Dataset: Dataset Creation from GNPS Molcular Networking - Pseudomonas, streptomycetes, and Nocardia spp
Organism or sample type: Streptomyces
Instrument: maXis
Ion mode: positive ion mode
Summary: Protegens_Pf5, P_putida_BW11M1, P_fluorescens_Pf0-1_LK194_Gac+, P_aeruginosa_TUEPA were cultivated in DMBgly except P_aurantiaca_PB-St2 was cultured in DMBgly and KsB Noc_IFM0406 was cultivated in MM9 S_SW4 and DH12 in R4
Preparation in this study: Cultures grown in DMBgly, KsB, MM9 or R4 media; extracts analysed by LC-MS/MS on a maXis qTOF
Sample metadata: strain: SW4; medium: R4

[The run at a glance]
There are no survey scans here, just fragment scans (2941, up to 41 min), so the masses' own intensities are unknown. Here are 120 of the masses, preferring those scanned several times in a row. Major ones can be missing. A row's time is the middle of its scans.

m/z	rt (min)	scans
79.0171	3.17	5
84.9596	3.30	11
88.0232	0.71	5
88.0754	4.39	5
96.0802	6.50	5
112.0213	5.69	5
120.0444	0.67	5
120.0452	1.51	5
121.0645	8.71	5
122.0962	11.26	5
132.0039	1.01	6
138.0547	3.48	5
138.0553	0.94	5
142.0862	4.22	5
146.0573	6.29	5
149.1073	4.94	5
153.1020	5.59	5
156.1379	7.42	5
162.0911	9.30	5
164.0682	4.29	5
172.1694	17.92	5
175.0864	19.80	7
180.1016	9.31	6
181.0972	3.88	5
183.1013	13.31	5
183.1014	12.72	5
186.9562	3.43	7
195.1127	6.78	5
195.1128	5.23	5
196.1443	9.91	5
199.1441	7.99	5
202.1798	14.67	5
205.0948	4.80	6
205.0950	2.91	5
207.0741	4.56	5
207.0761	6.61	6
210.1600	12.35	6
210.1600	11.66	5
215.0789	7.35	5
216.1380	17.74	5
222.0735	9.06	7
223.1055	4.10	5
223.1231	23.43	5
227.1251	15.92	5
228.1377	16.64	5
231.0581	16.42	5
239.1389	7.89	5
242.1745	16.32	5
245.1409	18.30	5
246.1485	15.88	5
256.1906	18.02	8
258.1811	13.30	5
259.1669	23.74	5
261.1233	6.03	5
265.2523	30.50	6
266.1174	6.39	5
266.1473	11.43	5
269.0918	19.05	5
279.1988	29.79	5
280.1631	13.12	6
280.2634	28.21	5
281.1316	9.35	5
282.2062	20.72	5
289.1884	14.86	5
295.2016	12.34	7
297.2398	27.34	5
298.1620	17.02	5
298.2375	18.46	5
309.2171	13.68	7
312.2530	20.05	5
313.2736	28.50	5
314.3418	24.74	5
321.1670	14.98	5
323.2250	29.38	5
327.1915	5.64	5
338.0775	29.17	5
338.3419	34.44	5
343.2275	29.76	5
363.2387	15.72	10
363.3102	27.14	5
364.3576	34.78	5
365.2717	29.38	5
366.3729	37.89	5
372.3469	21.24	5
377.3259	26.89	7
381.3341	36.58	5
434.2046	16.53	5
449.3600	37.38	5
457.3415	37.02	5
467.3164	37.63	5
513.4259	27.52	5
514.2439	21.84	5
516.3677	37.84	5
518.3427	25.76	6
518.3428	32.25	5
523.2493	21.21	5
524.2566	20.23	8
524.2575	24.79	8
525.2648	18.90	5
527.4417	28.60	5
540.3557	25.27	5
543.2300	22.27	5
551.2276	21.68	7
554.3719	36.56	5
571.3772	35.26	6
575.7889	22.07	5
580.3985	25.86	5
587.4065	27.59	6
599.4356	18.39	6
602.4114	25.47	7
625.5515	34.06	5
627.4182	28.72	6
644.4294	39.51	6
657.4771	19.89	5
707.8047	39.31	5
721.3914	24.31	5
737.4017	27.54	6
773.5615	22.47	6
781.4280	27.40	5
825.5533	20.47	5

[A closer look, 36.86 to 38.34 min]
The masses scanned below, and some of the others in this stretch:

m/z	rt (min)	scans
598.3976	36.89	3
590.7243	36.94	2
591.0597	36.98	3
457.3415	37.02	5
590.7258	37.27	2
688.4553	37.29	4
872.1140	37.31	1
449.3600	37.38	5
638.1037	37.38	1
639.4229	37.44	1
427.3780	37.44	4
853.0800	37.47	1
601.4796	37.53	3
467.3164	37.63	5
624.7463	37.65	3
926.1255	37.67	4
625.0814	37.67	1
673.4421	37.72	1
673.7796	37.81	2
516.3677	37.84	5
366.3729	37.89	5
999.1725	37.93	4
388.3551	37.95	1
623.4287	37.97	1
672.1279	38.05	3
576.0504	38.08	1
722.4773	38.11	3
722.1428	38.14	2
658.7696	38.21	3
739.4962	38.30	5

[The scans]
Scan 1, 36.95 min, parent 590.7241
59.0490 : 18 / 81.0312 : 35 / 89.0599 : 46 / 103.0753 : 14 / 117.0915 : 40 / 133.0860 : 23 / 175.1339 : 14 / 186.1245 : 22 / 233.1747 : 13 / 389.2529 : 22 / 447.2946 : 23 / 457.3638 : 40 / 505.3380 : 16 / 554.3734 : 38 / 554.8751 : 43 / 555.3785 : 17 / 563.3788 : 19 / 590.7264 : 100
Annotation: Low-mass fragments fit 133.0860 C6H13O3+, 117.0915 C6H13O2+, 103.0753 C5H11O2+, 89.0599 C4H9O2+, 59.0490 C3H7O+. Possible markers: 133.0860 (polyethylene glycol unit), 89.0599 (polyethylene glycol unit). Formula: undetermined. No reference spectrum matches.

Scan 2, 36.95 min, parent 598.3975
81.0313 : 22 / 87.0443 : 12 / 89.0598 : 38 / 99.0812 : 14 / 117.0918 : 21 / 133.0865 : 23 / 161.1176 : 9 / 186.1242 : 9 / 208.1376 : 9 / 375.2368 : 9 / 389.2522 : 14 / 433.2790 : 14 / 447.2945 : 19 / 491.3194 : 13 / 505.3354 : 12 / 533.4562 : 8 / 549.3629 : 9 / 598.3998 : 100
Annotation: Low-mass fragments fit 161.1176 C8H17O3+, 133.0865 C6H13O3+, 117.0918 C6H13O2+, 99.0812 C6H11O+, 89.0598 C4H9O2+, 87.0443 C4H7O2+. Possible markers: 133.0865 (polyethylene glycol unit), 89.0598 (polyethylene glycol unit). Formula: undetermined. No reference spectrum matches.

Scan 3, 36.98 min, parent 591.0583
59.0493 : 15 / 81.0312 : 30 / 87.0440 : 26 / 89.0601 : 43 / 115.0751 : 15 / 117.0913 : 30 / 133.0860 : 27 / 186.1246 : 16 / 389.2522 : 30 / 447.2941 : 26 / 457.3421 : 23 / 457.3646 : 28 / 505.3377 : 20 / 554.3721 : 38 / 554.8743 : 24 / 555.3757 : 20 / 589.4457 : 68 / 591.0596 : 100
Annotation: Low-mass fragments fit 133.0860 C6H13O3+, 117.0913 C6H13O2+, 89.0601 C4H9O2+, 87.0440 C4H7O2+, 59.0493 C3H7O+. Possible markers: 133.0860 (polyethylene glycol unit), 89.0601 (polyethylene glycol unit). Formula: undetermined. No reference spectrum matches.

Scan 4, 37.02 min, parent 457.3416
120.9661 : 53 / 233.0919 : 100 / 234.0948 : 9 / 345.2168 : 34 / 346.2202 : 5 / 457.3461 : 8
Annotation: C24H51O4P, seen as [M+Na]+. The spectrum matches Tris(2-ethylhexyl)phosphate, C(C)CCC(CC)COP(=O)(OCC(CC)CCCC)OCC(CC)CCCC (MSI level 2).
Peak assignments: 457.3461 precursor | 345.2168 C16H35NaO4P+ | 233.0919 C8H19NaO4P+

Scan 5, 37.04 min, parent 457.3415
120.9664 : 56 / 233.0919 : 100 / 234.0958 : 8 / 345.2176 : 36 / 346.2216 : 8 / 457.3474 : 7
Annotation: Tris(2-ethylhexyl)phosphate, C24H51O4P, [M+Na]+, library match (level 2). SMILES CCC(CCCC)COP(=O)(OCC(CC)CCCC)OCC(CC)CCCC.
Peak assignments: 457.3474 precursor | 345.2176 C16H35NaO4P+ | 233.0919 C8H19NaO4P+

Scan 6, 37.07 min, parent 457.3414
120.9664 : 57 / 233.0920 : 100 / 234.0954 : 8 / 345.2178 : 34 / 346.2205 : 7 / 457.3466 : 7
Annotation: Neutral formula C24H51O4P ([M+Na]+); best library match Tris(2-ethylhexyl)phosphate, SMILES CCCCC(CC)COP(=O)(OCC(CC)CCCC)OCC(CC)CCCC. Isomers are not excluded.
Peak assignments: 457.3466 precursor | 345.2178 C16H35NaO4P+ | 233.0920 C8H19NaO4P+

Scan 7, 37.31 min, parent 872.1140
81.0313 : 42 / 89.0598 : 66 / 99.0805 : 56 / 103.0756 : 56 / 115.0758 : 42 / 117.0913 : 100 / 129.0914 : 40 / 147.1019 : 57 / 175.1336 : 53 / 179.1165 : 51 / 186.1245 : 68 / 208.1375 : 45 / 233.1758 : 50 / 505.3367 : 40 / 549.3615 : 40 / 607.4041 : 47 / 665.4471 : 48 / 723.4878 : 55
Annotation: Low-mass fragments fit 147.1019 C7H15O3+, 129.0914 C7H13O2+, 117.0913 C6H13O2+, 115.0758 C6H11O2+, 103.0756 C5H11O2+, 99.0805 C6H11O+, 89.0598 C4H9O2+. Possible markers: 89.0598 (polyethylene glycol unit). Formula: undetermined. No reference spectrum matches.

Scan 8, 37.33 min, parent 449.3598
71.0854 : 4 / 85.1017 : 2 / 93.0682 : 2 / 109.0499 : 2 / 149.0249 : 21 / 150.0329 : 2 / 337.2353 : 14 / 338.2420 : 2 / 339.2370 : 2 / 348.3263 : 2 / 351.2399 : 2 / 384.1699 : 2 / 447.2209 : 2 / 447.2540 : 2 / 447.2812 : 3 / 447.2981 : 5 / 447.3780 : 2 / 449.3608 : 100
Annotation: The ion is C26H50NaO4+. This scan alone may not settle the call.

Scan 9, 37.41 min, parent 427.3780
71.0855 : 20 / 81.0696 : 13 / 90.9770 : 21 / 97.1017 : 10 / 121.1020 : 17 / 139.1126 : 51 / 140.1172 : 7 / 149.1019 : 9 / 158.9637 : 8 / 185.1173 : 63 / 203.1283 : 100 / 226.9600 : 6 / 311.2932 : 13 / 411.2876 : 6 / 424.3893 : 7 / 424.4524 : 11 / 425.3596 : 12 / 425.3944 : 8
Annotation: Likely formula C26H50O4 ([M+H]+, ion C26H51O4+).
Peak assignments: 203.1283 C10H19O4+ | 185.1173 C10H17O3+ | 139.1126 C9H15O+ | 121.1020 C9H13+ | 97.1017 C7H13+ | 81.0696 C6H9+ | 71.0855 C5H11+
Possible structures for C26H50O4 [M+H]+ (probability): Dioctyl sebacate, CCCCCCCCOC(=O)CCCCCCCCC(=O)OCCCCCCCC (0.18) | bis (2ethylhexyl) sebacate, CCCCC(CC)COC(=O)CCCCCCCCC(=O)OCC(CC)CCCC (0.10) | bis(2,2,4-trimethylpentyl) decanedioate, CC(C)CC(C)(C)COC(=O)CCCCCCCCC(=O)OCC(C)(C)CC(C)C (0.06) | bis(6-methylheptyl) decanedioate, CC(C)CCCCCOC(=O)CCCCCCCCC(=O)OCCCCCC(C)C (0.04) | something else (0.62)

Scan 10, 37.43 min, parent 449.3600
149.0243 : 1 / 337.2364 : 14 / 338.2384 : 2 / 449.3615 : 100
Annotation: Elutes with scan 9, and the two masses fit one molecule, C26H50O4, as [M+H]+ there and [M+Na]+ here. The ion is then C26H50NaO4+.
Peak assignments: 449.3615 precursor | 337.2364 C18H34NaO4+
Possible structures for C26H50O4 [M+Na]+ (probability): bis (2ethylhexyl) sebacate, CCCCC(CC)COC(=O)CCCCCCCCC(=O)OCC(CC)CCCC (0.19) | Dioctyl sebacate, CCCCCCCCOC(=O)CCCCCCCCC(=O)OCCCCCCCC (0.10) | bis(6-methylheptyl) decanedioate, CC(C)CCCCCOC(=O)CCCCCCCCC(=O)OCCCCCC(C)C (0.08) | something else (0.63)

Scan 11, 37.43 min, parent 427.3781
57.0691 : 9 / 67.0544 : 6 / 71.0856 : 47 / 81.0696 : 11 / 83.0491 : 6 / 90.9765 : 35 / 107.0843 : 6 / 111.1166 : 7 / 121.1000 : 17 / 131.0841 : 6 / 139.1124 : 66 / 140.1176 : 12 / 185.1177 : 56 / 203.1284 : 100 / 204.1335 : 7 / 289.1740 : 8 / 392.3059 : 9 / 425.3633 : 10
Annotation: Likely formula C26H50O4 ([M+H]+, ion C26H51O4+).
Peak assignments: 203.1284 C10H19O4+ | 185.1177 C10H17O3+ | 139.1124 C9H15O+ | 111.1166 C8H15+ | 83.0491 C5H7O+ | 81.0696 C6H9+ | 71.0856 C5H11+ | 67.0544 C5H7+ | 57.0691 C4H9+
Possible structures for C26H50O4 [M+H]+ (probability): Dioctyl sebacate, CCCCCCCCOC(=O)CCCCCCCCC(=O)OCCCCCCCC (0.18) | bis (2ethylhexyl) sebacate, CCCCC(CC)COC(=O)CCCCCCCCC(=O)OCC(CC)CCCC (0.10) | bis(2,2,4-trimethylpentyl) decanedioate, CC(C)CC(C)(C)COC(=O)CCCCCCCCC(=O)OCC(C)(C)CC(C)C (0.06) | bis(6-methylheptyl) decanedioate, CC(C)CCCCCOC(=O)CCCCCCCCC(=O)OCCCCCC(C)C (0.04) | something else (0.62)

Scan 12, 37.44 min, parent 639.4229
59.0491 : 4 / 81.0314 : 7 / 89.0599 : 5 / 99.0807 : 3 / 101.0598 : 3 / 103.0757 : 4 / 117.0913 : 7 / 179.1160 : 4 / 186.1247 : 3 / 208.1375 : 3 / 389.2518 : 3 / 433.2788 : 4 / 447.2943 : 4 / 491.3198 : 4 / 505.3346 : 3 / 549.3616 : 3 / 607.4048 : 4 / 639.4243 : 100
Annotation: Low-mass fragments fit 117.0913 C6H13O2+, 103.0757 C5H11O2+, 101.0598 C5H9O2+, 99.0807 C6H11O+, 89.0599 C4H9O2+, 59.0491 C3H7O+. Possible markers: 89.0599 (polyethylene glycol unit). Formula: undetermined. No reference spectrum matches.

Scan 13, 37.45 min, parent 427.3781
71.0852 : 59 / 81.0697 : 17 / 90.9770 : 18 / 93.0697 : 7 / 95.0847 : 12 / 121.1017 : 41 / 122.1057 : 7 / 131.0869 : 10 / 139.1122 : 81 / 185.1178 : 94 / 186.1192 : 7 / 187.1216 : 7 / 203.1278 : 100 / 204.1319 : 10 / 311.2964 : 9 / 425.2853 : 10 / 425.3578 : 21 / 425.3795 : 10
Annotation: Likely formula C26H50O4 ([M+H]+, ion C26H51O4+).
Peak assignments: 203.1278 C10H19O4+ | 185.1178 C10H17O3+ | 139.1122 C9H15O+ | 121.1017 C9H13+ | 95.0847 C7H11+ | 93.0697 C7H9+ | 81.0697 C6H9+ | 71.0852 C5H11+
Possible structures for C26H50O4 [M+H]+ (probability): Dioctyl sebacate, CCCCCCCCOC(=O)CCCCCCCCC(=O)OCCCCCCCC (0.18) | bis (2ethylhexyl) sebacate, CCCCC(CC)COC(=O)CCCCCCCCC(=O)OCC(CC)CCCC (0.10) | bis(2,2,4-trimethylpentyl) decanedioate, CC(C)CC(C)(C)COC(=O)CCCCCCCCC(=O)OCC(C)(C)CC(C)C (0.06) | bis(6-methylheptyl) decanedioate, CC(C)CCCCCOC(=O)CCCCCCCCC(=O)OCCCCCC(C)C (0.04) | something else (0.62)

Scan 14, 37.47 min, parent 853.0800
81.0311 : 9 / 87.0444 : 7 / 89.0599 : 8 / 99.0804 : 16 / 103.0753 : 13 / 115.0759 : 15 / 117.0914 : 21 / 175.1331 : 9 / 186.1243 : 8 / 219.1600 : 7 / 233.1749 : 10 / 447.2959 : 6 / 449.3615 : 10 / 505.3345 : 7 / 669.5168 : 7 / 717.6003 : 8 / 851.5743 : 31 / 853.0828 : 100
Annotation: Low-mass fragments fit 117.0914 C6H13O2+, 115.0759 C6H11O2+, 103.0753 C5H11O2+, 99.0804 C6H11O+, 89.0599 C4H9O2+, 87.0444 C4H7O2+. Possible markers: 89.0599 (polyethylene glycol unit). Formula: undetermined. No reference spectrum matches.

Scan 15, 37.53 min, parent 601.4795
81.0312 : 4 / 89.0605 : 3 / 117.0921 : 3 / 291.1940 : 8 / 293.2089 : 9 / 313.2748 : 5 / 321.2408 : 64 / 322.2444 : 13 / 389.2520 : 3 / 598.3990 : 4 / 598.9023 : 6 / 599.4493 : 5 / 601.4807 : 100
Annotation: Likely formula C36H66O5 ([M+Na]+, ion C36H66NaO5+).
Peak assignments: 601.4807 precursor | 321.2408 C18H34NaO3+ | 313.2748 C19H37O3+ | 293.2089 C16H30NaO3+ | 291.1940 C16H28NaO3+ | 117.0921 C6H13O2+ | 81.0312 C3H6NaO+

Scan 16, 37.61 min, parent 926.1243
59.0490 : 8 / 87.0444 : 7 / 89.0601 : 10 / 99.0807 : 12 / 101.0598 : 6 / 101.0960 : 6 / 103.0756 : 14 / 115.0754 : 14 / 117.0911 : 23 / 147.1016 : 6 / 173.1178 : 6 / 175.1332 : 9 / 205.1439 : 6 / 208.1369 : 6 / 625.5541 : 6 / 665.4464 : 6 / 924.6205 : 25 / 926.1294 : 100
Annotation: Low-mass fragments fit 173.1178 C9H17O3+, 147.1016 C7H15O3+, 117.0911 C6H13O2+, 115.0754 C6H11O2+, 103.0756 C5H11O2+, 101.0960 C6H13O+, 101.0598 C5H9O2+, 99.0807 C6H11O+, 89.0601 C4H9O2+, 87.0444 C4H7O2+, 59.0490 C3H7O+. Possible markers: 89.0601 (polyethylene glycol unit). Formula: undetermined. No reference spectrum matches.

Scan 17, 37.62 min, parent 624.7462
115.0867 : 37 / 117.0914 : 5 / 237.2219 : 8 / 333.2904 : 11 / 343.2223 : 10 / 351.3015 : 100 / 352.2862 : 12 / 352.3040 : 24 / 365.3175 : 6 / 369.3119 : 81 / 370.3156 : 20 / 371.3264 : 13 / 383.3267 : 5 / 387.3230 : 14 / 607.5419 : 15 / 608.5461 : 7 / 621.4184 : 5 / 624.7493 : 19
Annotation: Low-mass fragments fit 117.0914 C6H13O2+, 115.0867 C5H11N2O+. Formula: undetermined. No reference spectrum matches.

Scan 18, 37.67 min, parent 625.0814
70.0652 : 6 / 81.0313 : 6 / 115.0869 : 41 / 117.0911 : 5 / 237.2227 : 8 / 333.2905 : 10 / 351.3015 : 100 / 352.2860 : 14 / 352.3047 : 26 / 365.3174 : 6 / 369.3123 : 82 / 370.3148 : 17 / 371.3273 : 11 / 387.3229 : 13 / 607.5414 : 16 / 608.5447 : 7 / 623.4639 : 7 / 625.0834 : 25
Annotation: Low-mass fragments fit 117.0911 C6H13O2+, 115.0869 C5H11N2O+, 70.0652 C4H8N+. Formula: undetermined. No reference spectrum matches.

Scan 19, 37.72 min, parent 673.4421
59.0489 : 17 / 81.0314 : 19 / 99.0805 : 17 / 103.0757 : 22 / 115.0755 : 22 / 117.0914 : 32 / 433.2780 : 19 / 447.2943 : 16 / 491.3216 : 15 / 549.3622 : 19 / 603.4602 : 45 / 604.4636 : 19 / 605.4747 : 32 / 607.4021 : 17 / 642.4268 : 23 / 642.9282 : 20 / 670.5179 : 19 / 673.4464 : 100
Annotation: Low-mass fragments fit 117.0914 C6H13O2+, 115.0755 C6H11O2+, 103.0757 C5H11O2+, 99.0805 C6H11O+, 59.0489 C3H7O+. Formula: undetermined. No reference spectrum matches.

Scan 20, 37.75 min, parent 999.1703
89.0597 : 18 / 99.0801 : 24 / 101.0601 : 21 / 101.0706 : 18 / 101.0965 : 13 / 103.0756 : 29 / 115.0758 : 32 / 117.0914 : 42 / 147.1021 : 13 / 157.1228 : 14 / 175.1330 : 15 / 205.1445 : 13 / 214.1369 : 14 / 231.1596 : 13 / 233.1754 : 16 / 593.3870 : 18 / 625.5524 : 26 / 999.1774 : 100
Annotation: Low-mass fragments fit 157.1228 C9H17O2+, 147.1021 C7H15O3+, 117.0914 C6H13O2+, 115.0758 C6H11O2+, 103.0756 C5H11O2+, 101.0965 C6H13O+, 101.0706 C4H9N2O+, 101.0601 C5H9O2+, 89.0597 C4H9O2+. Possible markers: 89.0597 (polyethylene glycol unit). Formula: undetermined. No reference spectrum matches.

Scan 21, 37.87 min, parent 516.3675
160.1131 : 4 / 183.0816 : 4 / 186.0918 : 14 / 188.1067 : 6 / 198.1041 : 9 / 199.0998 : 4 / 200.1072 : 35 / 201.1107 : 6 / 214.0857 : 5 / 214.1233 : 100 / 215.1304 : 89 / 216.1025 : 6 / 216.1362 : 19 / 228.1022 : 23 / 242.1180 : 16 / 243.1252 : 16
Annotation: Ion formula probably C31H50NO5+.
Peak assignments: 243.1252 C15H17NO2+• | 242.1180 C15H16NO2+ | 228.1022 C14H14NO2+ | 216.1025 C13H14NO2+ | 215.1304 C14H17NO+• | 214.1233 C14H16NO+ | 214.0857 C13H12NO2+ | 200.1072 C13H14NO+ | 188.1067 C12H14NO+ | 186.0918 C12H12NO+ | 183.0816 C13H11O+ | 160.1131 C11H14N+

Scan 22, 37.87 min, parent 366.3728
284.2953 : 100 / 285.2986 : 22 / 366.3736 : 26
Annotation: [M+H]+ of C24H47NO; probably N-cyclohexyloctadecanamide, CCCCCCCCCCCCCCCCCC(=O)NC1CCCCC1 or a near isomer.
Peak assignments: 366.3736 precursor | 284.2953 C18H38NO+

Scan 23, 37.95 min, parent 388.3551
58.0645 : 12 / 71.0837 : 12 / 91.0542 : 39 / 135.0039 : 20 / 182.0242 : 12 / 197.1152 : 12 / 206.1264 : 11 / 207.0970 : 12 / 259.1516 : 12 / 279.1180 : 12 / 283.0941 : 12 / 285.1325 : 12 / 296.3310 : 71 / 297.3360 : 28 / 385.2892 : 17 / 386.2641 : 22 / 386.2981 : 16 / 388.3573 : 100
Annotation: Appears at about the same time as scan 22, and together they fit one molecule, C24H47NO, as [M+H]+ there and [M+Na]+ here. So this ion is probably C24H47NNaO+.

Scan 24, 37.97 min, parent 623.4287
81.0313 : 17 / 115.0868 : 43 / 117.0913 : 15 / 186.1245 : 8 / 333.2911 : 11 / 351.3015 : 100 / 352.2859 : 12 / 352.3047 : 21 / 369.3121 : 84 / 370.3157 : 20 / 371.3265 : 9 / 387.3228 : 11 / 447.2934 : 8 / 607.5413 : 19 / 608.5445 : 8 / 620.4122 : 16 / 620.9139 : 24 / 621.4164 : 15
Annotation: Low-mass fragments fit 117.0913 C6H13O2+, 115.0868 C5H11N2O+. Formula: undetermined. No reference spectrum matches.

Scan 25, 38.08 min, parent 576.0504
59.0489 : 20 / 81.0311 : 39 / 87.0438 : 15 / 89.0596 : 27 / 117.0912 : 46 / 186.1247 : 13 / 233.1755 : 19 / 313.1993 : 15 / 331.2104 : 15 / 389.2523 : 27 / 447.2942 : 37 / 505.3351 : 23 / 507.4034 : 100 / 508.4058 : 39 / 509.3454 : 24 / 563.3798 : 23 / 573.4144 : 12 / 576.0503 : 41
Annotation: Low-mass fragments fit 117.0912 C6H13O2+, 89.0596 C4H9O2+, 87.0438 C4H7O2+, 59.0489 C3H7O+. Possible markers: 89.0596 (polyethylene glycol unit). Formula: undetermined. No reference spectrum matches.

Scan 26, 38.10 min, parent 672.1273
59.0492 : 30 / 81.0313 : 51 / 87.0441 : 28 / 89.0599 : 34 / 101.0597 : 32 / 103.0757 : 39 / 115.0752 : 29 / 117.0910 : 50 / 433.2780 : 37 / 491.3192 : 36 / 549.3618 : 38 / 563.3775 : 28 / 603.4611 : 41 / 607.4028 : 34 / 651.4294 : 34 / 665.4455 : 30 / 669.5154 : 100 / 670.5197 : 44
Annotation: Low-mass fragments fit 117.0910 C6H13O2+, 115.0752 C6H11O2+, 103.0757 C5H11O2+, 101.0597 C5H9O2+, 89.0599 C4H9O2+, 87.0441 C4H7O2+, 59.0492 C3H7O+. Possible markers: 89.0599 (polyethylene glycol unit). Formula: undetermined. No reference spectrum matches.

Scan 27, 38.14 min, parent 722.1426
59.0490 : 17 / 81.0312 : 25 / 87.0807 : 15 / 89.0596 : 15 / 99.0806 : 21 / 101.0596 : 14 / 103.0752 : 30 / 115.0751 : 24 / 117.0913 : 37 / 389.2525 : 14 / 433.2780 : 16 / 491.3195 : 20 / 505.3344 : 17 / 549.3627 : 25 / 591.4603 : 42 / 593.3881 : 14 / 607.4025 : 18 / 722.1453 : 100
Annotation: Low-mass fragments fit 117.0913 C6H13O2+, 115.0751 C6H11O2+, 103.0752 C5H11O2+, 101.0596 C5H9O2+, 99.0806 C6H11O+, 89.0596 C4H9O2+, 87.0807 C5H11O+, 59.0490 C3H7O+. Possible markers: 89.0596 (polyethylene glycol unit). Formula: undetermined. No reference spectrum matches.

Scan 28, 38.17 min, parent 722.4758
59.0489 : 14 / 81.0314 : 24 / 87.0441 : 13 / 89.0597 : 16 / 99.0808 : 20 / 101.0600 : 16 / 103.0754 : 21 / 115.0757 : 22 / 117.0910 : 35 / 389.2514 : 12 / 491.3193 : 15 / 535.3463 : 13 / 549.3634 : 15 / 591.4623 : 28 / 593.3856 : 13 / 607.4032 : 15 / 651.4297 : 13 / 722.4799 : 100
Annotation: Low-mass fragments fit 117.0910 C6H13O2+, 115.0757 C6H11O2+, 103.0754 C5H11O2+, 101.0600 C5H9O2+, 99.0808 C6H11O+, 89.0597 C4H9O2+, 87.0441 C4H7O2+, 59.0489 C3H7O+. Possible markers: 89.0597 (polyethylene glycol unit). Formula: undetermined. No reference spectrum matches.

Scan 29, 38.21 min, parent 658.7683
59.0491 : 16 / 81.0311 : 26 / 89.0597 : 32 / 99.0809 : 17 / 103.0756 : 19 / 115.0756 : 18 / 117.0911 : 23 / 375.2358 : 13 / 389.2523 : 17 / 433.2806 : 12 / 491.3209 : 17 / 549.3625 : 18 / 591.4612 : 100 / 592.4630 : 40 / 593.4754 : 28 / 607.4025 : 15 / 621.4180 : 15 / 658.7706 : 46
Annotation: Low-mass fragments fit 117.0911 C6H13O2+, 115.0756 C6H11O2+, 103.0756 C5H11O2+, 99.0809 C6H11O+, 89.0597 C4H9O2+, 59.0491 C3H7O+. Possible markers: 89.0597 (polyethylene glycol unit). Formula: undetermined. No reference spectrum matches.

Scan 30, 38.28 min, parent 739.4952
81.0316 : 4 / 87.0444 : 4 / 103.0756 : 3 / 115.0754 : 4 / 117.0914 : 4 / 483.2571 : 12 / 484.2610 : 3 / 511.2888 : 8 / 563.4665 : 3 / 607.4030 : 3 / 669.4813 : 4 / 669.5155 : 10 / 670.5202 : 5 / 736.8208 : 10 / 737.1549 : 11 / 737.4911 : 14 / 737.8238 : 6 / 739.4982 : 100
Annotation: Mass differences fit C6H8O6 to 563.4665. Low-mass fragments fit 117.0914 C6H13O2+, 115.0754 C6H11O2+, 103.0756 C5H11O2+, 87.0444 C4H7O2+. Formula: undetermined. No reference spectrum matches.

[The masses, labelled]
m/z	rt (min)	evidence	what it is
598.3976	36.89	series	probably a PEG-type polymer or detergent, in a series with steps of C2H4O
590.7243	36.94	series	probably a PEG-type polymer or detergent, in a series with steps of C2H4O
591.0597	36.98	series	probably a PEG-type polymer or detergent, in a series with steps of C2H4O
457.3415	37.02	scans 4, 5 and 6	putatively Tris(2-ethylhexyl)phosphate, C24H51O4P [M+Na]+, usually a lab contaminant
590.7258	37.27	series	probably a PEG-type polymer or detergent, in a series with steps of C2H4O
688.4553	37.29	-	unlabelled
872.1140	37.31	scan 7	unlabelled
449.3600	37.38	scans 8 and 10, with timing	probably [M+Na]+ of the molecule that gives 427.3780 (C26H50O4)
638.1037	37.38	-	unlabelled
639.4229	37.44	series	probably a PEG-type polymer or detergent, in a series with steps of C2H4O
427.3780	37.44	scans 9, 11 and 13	probably C26H50O4 [M+H]+
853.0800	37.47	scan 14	unlabelled
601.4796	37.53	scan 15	probably C36H66O5 [M+Na]+
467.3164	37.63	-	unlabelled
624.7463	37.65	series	probably a PEG-type polymer or detergent, in a series with steps of C2H4O
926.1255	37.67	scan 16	unlabelled
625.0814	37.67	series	probably a PEG-type polymer or detergent, in a series with steps of C2H4O
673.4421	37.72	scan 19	unlabelled
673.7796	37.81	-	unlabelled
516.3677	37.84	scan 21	tentatively C31H50NO5+
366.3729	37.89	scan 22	likely N-cyclohexyloctadecanamide or an isomer, C24H47NO [M+H]+, usually a lab contaminant
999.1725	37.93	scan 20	unlabelled
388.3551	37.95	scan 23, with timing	probably [M+Na]+ of the molecule that gives 366.3729 (likely N-cyclohexyloctadecanamide or an isomer), usually a lab contaminant
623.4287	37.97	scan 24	unlabelled
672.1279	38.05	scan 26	unlabelled
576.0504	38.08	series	probably a PEG-type polymer or detergent, in a series with steps of C2H4O
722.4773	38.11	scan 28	unlabelled
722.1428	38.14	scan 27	unlabelled
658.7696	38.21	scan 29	unlabelled
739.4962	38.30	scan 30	unlabelled

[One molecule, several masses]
- At 37.44 min, 2 masses probably come from one molecule, C26H50O4: 427.3780 [M+H]+ and 449.3600 [M+Na]+.
- At 37.89 min, 2 masses probably come from one molecule, likely N-cyclohexyloctadecanamide or an isomer (C24H47NO), usually a lab contaminant: 366.3729 [M+H]+ and 388.3551 [M+Na]+.